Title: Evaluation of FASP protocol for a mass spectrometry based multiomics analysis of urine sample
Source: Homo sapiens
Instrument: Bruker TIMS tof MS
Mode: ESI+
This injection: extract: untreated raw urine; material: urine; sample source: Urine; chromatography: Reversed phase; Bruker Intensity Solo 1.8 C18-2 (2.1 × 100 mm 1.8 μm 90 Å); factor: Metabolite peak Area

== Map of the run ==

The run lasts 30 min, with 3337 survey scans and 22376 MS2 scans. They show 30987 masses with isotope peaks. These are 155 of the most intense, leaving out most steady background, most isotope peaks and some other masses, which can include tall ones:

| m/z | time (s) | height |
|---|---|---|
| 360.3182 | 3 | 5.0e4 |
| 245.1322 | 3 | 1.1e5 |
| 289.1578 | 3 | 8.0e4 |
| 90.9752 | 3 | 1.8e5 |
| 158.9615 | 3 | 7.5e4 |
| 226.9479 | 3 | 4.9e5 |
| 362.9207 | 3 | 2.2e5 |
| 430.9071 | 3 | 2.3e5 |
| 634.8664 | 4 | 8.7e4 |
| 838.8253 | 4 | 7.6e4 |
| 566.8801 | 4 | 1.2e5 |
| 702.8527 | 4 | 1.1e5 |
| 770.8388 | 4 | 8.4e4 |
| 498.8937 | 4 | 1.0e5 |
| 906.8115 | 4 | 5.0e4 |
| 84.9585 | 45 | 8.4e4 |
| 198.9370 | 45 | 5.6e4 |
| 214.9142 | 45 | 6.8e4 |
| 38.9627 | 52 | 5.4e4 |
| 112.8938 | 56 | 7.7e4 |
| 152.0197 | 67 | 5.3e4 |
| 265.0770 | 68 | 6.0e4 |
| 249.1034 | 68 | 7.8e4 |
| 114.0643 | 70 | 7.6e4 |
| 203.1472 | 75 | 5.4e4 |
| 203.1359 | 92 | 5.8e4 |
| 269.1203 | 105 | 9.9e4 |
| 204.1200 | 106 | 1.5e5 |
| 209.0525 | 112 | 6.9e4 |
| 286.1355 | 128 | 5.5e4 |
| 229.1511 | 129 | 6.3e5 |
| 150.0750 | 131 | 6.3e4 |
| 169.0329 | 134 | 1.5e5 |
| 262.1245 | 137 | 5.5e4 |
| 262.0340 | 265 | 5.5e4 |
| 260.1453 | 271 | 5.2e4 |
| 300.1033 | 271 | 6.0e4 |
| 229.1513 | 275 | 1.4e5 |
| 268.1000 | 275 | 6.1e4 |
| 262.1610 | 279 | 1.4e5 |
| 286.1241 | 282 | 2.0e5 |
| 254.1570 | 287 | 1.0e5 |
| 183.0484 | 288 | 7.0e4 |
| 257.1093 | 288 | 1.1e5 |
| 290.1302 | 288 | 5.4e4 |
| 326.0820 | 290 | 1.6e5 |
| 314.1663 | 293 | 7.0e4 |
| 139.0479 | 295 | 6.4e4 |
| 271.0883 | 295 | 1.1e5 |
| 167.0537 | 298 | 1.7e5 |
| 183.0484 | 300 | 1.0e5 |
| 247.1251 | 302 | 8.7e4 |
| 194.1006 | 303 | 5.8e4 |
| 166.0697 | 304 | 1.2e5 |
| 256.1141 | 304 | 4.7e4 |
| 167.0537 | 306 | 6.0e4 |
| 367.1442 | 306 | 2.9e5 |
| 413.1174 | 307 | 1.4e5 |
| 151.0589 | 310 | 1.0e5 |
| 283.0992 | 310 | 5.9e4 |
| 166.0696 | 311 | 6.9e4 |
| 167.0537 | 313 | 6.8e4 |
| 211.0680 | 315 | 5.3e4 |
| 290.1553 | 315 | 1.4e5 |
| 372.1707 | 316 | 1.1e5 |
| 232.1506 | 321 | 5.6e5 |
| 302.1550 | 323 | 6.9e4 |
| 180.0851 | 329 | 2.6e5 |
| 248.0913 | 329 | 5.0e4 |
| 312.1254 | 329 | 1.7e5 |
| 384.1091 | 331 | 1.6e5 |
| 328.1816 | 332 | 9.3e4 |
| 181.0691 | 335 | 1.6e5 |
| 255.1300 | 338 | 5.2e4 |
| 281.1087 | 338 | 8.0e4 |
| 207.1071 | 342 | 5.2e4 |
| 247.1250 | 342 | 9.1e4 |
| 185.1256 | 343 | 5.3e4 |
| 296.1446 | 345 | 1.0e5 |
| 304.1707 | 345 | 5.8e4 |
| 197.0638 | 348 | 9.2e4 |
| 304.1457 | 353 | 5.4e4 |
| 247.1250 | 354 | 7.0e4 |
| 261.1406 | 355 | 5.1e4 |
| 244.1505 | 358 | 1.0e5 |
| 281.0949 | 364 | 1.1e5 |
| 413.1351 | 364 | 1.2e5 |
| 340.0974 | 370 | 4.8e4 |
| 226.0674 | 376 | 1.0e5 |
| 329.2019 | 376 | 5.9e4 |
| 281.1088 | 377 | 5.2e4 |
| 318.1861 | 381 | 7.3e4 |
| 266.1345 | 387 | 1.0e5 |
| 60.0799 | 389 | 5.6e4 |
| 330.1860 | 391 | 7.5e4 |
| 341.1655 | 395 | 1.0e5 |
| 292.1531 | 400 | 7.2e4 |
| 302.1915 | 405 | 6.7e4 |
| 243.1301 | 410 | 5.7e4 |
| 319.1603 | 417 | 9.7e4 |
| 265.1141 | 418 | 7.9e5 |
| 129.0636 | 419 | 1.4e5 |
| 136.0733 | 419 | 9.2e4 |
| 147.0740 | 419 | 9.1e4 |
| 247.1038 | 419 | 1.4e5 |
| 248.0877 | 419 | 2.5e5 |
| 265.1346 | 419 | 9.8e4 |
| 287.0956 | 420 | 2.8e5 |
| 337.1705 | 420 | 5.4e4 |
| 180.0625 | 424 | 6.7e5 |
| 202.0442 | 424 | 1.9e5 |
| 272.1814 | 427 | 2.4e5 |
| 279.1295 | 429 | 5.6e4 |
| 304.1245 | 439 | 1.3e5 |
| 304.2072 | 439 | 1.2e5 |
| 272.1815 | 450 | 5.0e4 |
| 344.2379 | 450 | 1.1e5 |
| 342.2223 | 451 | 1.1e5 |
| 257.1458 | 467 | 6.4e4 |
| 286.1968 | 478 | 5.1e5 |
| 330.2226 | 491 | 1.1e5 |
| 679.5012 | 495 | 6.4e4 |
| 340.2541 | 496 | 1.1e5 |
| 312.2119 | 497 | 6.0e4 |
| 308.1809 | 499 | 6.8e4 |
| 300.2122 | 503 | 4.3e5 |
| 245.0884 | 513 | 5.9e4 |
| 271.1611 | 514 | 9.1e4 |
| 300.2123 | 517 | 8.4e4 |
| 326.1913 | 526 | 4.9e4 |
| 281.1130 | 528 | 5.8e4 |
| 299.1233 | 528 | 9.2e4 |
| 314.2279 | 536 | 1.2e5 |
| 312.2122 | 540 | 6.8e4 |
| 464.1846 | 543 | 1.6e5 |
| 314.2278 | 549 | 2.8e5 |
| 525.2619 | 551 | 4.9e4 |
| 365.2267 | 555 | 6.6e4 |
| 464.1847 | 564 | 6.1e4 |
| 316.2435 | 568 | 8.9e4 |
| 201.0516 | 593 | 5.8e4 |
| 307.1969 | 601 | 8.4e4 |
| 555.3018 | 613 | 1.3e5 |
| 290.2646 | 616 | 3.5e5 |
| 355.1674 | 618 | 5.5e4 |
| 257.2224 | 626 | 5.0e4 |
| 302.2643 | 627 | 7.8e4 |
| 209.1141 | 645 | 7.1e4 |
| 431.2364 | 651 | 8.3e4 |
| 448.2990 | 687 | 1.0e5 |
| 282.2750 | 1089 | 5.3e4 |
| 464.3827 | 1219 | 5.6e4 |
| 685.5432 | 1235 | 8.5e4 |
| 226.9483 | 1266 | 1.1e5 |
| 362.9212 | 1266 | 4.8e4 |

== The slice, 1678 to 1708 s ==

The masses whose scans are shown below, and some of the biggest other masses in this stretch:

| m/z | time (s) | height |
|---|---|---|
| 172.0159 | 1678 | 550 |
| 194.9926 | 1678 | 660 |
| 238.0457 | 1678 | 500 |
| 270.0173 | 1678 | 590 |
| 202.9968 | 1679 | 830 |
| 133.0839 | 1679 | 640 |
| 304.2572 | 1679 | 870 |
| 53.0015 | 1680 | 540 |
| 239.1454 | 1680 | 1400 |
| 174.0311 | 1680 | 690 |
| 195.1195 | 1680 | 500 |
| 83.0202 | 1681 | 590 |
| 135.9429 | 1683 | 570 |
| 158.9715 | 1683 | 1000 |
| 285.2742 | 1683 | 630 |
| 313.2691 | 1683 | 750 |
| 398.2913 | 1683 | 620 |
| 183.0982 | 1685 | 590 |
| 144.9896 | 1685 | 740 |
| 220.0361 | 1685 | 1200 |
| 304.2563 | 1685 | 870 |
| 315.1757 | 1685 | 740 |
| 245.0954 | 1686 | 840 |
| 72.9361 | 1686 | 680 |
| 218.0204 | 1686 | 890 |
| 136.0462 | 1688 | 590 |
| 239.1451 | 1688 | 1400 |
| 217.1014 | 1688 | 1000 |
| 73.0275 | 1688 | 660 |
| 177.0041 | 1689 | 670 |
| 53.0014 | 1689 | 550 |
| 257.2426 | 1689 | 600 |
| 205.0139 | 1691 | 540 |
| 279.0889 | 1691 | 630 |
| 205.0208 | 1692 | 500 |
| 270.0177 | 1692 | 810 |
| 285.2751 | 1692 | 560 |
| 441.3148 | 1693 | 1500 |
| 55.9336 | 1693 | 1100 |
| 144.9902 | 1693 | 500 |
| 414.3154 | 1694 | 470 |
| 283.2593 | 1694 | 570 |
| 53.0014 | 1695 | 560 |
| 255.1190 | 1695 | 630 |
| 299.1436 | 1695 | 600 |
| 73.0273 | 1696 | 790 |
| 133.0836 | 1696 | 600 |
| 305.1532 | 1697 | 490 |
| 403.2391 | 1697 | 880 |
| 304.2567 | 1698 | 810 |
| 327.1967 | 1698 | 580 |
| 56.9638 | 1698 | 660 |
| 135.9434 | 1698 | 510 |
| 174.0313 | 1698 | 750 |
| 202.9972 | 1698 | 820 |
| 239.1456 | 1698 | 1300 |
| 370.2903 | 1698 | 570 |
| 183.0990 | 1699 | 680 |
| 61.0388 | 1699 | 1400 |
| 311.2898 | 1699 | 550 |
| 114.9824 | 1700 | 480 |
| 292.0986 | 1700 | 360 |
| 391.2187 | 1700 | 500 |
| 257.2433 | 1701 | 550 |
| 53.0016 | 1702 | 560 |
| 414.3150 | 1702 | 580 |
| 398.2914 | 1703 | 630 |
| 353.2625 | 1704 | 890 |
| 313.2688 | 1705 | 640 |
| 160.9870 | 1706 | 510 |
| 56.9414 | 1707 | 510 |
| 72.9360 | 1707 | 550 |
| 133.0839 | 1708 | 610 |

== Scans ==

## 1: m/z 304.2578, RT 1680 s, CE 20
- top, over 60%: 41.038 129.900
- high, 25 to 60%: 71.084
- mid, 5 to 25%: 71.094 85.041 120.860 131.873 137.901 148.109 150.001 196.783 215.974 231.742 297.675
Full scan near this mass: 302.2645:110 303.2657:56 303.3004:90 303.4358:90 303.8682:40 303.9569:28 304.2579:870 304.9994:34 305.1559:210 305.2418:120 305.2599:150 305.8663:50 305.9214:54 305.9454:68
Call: Ion formula probably C18H35NNaO+. Another ion of the same compound would help confirm this. Some main peaks are unassigned, so the spectrum may be mixed.

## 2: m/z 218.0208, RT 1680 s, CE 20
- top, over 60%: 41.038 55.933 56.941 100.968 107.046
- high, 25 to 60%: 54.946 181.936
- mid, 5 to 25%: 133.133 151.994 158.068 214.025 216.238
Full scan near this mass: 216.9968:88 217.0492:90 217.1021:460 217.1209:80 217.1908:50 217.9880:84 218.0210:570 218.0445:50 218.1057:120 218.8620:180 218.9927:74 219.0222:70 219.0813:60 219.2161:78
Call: Likely inorganic or metal-containing ion. This scan alone may not settle the call. Confidence 0.78.

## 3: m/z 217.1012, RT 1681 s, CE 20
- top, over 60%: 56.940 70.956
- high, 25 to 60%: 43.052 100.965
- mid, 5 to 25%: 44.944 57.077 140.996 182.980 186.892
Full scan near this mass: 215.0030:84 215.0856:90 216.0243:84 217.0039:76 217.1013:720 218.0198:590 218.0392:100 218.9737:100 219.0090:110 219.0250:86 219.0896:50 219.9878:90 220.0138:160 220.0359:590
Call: Likely inorganic or metal-containing ion. This scan alone may not settle the call. Confidence 0.74.

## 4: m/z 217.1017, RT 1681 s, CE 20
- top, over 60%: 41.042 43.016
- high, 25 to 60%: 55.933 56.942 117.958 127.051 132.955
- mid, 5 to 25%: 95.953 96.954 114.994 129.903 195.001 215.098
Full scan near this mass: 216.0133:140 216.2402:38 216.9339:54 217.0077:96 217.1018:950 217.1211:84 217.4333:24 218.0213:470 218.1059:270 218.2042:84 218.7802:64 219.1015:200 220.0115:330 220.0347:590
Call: Likely inorganic or metal-containing ion. This scan alone may not settle the call. Confidence 0.78.

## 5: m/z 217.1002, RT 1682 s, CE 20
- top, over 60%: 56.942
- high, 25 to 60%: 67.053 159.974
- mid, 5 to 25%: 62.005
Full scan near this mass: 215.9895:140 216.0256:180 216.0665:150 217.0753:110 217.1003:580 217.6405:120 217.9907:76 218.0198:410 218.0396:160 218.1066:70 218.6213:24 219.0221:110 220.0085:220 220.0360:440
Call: Likely inorganic or metal-containing ion. This scan alone may not settle the call. Confidence 0.76.

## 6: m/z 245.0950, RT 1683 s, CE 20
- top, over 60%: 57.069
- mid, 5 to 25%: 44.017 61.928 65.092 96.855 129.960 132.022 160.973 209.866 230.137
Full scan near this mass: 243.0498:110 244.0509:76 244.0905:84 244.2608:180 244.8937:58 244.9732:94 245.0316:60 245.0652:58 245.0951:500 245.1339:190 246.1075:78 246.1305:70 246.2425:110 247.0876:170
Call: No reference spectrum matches. Tentative formulas, best first: C18H13O+ 0.18. Fragments with one fitting formula: 57.069 C4H9+.

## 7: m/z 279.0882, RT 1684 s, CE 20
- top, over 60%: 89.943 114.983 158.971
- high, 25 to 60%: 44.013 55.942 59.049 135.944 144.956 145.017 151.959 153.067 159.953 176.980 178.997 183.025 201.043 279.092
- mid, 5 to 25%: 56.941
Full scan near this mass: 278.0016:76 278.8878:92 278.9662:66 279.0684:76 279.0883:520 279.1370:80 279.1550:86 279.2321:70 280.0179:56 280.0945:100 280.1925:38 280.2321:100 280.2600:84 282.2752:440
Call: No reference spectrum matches. No formula scored well. Precursor loses C6H6 to 201.043. Fragments with one fitting formula: 59.049 C3H7O+.

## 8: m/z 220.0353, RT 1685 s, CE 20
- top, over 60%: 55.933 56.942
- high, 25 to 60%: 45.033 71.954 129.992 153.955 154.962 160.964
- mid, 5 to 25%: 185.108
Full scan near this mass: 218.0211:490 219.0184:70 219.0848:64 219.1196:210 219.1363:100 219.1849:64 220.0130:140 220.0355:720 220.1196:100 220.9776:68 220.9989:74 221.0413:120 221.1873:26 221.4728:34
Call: Likely inorganic or metal-containing ion. Confidence 0.65.

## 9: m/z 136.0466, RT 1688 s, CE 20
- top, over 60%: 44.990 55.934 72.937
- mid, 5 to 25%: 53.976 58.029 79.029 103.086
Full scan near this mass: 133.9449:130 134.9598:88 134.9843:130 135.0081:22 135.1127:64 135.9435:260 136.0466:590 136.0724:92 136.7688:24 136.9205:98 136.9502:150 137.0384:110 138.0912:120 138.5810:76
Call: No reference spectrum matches. No formula scored well. Fragments with one fitting formula: 58.029 C2H4NO+.

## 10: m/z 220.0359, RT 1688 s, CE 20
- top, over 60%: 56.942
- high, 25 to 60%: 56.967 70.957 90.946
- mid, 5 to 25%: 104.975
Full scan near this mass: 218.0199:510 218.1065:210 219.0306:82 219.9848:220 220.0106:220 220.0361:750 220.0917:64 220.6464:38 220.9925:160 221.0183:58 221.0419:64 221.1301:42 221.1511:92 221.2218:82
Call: Likely inorganic or metal-containing ion. Confidence 0.65.

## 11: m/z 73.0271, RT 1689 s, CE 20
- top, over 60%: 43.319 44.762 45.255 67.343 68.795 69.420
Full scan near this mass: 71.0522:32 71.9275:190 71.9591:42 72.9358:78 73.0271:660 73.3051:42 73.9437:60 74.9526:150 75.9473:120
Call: Ion formula probably C3H5O2+. May be an in-source fragment. Some main peaks are unassigned, so the spectrum may be mixed.

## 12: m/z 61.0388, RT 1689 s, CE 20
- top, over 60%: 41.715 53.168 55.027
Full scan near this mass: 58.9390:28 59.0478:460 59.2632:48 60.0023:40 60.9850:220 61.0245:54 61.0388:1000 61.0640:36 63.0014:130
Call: Ion formula probably CH5N2O+. This scan alone may not settle the call. Some main peaks are unassigned, so the spectrum may be mixed.

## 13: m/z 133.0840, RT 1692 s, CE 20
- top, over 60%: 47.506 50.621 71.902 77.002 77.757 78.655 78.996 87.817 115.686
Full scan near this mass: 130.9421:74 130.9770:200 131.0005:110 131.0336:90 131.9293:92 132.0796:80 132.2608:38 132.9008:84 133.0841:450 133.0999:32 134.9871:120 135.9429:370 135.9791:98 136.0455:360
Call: Ion formula probably C6H13O3+. This scan alone may not settle the call. Some main peaks are unassigned, so the spectrum may be mixed.

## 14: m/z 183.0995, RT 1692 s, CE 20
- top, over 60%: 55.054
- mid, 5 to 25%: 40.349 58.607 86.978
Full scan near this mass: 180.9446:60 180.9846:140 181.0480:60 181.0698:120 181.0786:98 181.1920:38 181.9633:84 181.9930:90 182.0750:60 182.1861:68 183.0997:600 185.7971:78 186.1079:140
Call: Ion formula probably C10H15O3+. This scan alone may not settle the call. Confidence 0.70.
Peaks: 55.054 = C4H7+

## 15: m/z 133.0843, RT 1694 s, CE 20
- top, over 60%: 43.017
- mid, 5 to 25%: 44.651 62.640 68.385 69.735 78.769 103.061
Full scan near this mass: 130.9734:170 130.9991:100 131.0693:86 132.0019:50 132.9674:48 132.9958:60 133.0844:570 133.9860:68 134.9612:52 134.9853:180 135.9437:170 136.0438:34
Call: Ion formula probably C6H13O3+. This scan alone may not settle the call. Confidence 0.83.
Peaks: 43.017 = C2H3O+ loss of C4H10O2
Ranked candidates for C6H12O3 [M+H]+: 2-Ethoxyethyl acetate, CCOCCOC(C)=O: 0.13 | none of these: 0.87

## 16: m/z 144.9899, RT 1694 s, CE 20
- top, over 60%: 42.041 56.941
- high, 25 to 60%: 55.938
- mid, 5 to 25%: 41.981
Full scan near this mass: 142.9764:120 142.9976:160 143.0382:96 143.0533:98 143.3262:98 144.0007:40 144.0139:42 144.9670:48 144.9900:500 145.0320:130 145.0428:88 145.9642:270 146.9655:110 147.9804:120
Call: Likely inorganic or metal-containing ion. Confidence 0.65.

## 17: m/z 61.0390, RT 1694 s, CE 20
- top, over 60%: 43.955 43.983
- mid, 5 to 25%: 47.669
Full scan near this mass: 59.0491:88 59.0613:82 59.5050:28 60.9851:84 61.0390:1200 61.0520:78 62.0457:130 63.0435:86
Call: Ion formula probably CH5N2O+. This scan alone may not settle the call. Some main peaks are unassigned, so the spectrum may be mixed.

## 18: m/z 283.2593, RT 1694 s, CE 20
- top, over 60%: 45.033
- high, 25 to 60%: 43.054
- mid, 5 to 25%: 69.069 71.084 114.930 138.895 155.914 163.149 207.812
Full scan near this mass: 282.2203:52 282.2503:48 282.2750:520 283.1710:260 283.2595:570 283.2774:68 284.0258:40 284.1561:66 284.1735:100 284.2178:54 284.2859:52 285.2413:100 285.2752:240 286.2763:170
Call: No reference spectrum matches. Tentative formulas, best first: C18H35O2+ 0.28. Fragments with one fitting formula: 71.084 C5H11+, 69.069 C5H9+, 45.033 C2H5O+, 43.054 C3H7+.

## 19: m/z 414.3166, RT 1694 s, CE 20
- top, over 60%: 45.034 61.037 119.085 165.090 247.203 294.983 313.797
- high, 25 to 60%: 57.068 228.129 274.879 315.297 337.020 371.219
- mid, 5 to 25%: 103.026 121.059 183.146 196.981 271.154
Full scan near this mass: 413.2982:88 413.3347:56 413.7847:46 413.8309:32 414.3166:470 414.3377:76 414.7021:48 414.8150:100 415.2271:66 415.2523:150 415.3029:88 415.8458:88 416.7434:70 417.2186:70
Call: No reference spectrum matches. No formula scored well. Fragments with one fitting formula: 57.068 C4H9+, 45.034 C2H5O+.

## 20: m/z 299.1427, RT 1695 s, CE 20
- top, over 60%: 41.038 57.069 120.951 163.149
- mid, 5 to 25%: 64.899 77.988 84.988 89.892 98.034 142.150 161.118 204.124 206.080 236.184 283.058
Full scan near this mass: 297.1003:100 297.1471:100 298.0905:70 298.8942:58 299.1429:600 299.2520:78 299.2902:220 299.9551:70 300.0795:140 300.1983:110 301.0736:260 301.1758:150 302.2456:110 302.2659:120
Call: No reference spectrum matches. No formula scored well. Fragments with one fitting formula: 163.149 C12H19+, 57.069 C4H9+, 41.038 C3H5+.

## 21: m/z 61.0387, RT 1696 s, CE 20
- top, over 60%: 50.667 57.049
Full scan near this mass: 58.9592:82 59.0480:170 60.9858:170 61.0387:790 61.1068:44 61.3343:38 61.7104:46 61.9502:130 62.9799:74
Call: Ion formula probably CH5N2O+. This scan alone may not settle the call. Some main peaks are unassigned, so the spectrum may be mixed.

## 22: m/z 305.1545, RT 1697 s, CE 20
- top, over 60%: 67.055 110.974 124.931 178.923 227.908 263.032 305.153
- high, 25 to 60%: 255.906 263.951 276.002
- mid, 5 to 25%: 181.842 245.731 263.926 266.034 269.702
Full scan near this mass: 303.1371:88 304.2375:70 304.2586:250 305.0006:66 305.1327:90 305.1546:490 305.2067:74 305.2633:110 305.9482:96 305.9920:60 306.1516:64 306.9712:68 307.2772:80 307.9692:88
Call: Ion formula probably C12H26NaO7+. Another ion of the same compound would help confirm this. Some main peaks are unassigned, so the spectrum may be mixed.

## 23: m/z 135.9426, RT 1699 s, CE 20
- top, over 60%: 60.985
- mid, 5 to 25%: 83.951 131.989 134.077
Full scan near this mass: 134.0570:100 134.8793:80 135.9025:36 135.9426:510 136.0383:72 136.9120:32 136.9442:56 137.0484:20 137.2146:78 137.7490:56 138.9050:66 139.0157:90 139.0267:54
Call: Likely inorganic or metal-containing ion. Confidence 0.65.

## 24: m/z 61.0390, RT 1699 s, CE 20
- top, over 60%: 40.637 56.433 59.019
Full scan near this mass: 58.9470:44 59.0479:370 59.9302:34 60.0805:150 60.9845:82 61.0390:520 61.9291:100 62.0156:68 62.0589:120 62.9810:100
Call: Ion formula probably CH5N2O+. This scan alone may not settle the call. Some main peaks are unassigned, so the spectrum may be mixed.

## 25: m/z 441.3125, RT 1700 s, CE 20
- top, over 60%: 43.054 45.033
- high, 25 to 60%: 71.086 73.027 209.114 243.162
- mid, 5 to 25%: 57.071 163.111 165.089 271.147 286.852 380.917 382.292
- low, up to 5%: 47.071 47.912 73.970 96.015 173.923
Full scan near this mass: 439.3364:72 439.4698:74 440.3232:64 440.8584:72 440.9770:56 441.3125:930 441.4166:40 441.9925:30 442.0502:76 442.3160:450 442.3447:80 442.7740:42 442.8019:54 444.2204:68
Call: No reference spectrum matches. Tentative formulas, best first: C24H45N2O3S+ 0.15. Fragments with one fitting formula: 73.027 C3H5O2+, 71.086 C5H11+, 57.071 C4H9+, 45.033 C2H5O+, 43.054 C3H7+.

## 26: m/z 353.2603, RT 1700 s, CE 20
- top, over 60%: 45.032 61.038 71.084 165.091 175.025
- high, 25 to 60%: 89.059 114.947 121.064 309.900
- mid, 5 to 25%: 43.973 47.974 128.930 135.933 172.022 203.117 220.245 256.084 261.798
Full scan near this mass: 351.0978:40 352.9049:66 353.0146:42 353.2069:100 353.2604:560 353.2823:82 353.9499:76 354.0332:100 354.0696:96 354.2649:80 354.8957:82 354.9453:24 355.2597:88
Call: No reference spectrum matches. No formula scored well. Fragments with one fitting formula: 89.059 C4H9O2+, 71.084 C5H11+, 45.032 C2H5O+. Commonly read as 89.059 (polyethylene glycol unit), though other structures fit.

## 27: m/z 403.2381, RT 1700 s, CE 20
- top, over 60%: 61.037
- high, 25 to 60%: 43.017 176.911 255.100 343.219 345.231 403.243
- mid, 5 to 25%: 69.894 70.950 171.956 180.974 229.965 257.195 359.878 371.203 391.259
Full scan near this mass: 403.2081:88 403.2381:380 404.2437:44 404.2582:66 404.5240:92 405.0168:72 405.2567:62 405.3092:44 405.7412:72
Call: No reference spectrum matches. No formula scored well. Precursor loses C2H4O2 to 343.219. Fragments with one fitting formula: 43.017 C2H3O+.

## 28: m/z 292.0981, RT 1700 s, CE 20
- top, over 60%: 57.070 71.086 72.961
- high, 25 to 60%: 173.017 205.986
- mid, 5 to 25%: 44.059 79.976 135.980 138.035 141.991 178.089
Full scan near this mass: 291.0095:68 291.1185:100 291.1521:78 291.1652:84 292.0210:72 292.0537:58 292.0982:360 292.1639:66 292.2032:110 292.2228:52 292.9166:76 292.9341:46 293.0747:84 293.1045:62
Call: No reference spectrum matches. No formula scored well. Fragments with one fitting formula: 71.086 C5H11+, 57.070 C4H9+.

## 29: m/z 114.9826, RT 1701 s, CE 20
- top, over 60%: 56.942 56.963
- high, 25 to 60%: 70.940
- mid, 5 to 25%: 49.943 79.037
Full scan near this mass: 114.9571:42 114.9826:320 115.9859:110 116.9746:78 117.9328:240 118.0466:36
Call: Likely inorganic or metal-containing ion. Confidence 0.65.

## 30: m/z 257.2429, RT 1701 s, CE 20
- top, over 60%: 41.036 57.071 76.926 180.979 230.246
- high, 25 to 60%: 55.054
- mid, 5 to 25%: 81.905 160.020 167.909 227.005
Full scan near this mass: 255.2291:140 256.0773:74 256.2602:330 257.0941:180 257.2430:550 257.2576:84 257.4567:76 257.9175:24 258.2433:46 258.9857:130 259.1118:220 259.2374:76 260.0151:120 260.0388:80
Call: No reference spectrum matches. No formula scored well. Fragments with one fitting formula: 57.071 C4H9+, 55.054 C4H7+.

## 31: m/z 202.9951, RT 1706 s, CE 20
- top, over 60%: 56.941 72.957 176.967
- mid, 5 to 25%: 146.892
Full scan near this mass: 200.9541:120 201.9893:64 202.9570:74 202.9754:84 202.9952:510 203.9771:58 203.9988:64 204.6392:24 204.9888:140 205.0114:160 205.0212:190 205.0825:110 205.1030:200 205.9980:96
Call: Likely inorganic or metal-containing ion. Confidence 0.65.

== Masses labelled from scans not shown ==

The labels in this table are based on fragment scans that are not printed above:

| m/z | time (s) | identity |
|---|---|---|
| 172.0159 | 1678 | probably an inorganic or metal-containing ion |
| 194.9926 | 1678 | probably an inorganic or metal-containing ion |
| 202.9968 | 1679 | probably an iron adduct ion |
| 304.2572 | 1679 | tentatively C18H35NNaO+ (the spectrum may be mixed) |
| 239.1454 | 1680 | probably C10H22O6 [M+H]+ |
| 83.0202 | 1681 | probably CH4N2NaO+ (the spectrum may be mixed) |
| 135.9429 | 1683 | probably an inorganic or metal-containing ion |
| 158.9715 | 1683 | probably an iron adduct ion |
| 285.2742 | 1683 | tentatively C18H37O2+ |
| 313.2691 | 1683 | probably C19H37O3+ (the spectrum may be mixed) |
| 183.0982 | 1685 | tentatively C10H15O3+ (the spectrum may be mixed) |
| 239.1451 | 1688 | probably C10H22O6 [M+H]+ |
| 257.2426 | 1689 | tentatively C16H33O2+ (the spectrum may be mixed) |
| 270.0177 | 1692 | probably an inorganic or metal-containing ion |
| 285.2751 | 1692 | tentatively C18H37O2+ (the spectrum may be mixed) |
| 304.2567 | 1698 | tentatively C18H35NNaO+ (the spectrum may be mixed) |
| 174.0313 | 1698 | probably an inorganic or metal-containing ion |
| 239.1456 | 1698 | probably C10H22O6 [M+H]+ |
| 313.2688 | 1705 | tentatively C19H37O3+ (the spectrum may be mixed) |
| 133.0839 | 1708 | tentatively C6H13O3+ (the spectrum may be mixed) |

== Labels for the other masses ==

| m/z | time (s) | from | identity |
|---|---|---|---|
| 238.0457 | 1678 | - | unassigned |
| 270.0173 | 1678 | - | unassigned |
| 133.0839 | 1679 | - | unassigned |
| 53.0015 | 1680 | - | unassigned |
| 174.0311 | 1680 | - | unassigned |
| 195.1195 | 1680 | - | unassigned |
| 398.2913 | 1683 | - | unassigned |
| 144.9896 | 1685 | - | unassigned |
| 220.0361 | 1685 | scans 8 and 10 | probably an inorganic or metal-containing ion |
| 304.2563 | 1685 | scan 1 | tentatively C18H35NNaO+ (the spectrum may be mixed) |
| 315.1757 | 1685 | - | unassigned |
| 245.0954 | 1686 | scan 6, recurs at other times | unassigned (perhaps background, or a peak's tail) |
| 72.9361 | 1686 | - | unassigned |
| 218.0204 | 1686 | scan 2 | probably an inorganic or metal-containing ion |
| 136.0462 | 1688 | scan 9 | unassigned |
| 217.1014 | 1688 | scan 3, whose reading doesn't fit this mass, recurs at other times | unassigned (perhaps background, or a peak's tail) |
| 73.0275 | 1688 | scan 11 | tentatively C3H5O2+ (the spectrum may be mixed) |
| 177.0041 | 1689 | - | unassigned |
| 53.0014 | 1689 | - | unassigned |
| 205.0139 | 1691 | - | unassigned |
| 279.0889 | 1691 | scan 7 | unassigned |
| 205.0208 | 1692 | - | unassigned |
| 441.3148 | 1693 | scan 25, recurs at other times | unassigned (perhaps background, or a peak's tail) |
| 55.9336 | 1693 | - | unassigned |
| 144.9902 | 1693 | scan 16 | probably an inorganic or metal-containing ion |
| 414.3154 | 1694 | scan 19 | unassigned |
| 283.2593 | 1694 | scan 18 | unassigned |
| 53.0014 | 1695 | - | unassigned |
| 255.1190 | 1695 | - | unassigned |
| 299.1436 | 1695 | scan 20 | unassigned |
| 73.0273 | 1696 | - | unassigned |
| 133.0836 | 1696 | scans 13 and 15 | tentatively C6H13O3+ (the spectrum may be mixed) |
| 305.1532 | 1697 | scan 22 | tentatively C12H26NaO7+ (the spectrum may be mixed) |
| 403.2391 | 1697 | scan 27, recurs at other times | unassigned (perhaps background, or a peak's tail) |
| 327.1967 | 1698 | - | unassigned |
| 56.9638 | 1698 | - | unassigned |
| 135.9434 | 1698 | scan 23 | probably an inorganic or metal-containing ion |
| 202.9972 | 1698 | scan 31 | probably an inorganic or metal-containing ion |
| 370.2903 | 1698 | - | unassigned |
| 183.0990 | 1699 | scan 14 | tentatively C10H15O3+ |
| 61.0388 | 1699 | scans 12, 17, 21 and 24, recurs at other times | tentatively CH5N2O+ (the spectrum may be mixed) (perhaps background, or a peak's tail) |
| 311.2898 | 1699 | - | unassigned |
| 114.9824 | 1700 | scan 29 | probably an inorganic or metal-containing ion |
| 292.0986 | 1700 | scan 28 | unassigned |
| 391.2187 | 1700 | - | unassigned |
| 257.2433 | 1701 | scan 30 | unassigned |
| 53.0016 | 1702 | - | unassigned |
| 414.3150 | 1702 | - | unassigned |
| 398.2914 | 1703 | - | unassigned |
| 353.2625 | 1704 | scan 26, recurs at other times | unassigned (perhaps background, or a peak's tail) |
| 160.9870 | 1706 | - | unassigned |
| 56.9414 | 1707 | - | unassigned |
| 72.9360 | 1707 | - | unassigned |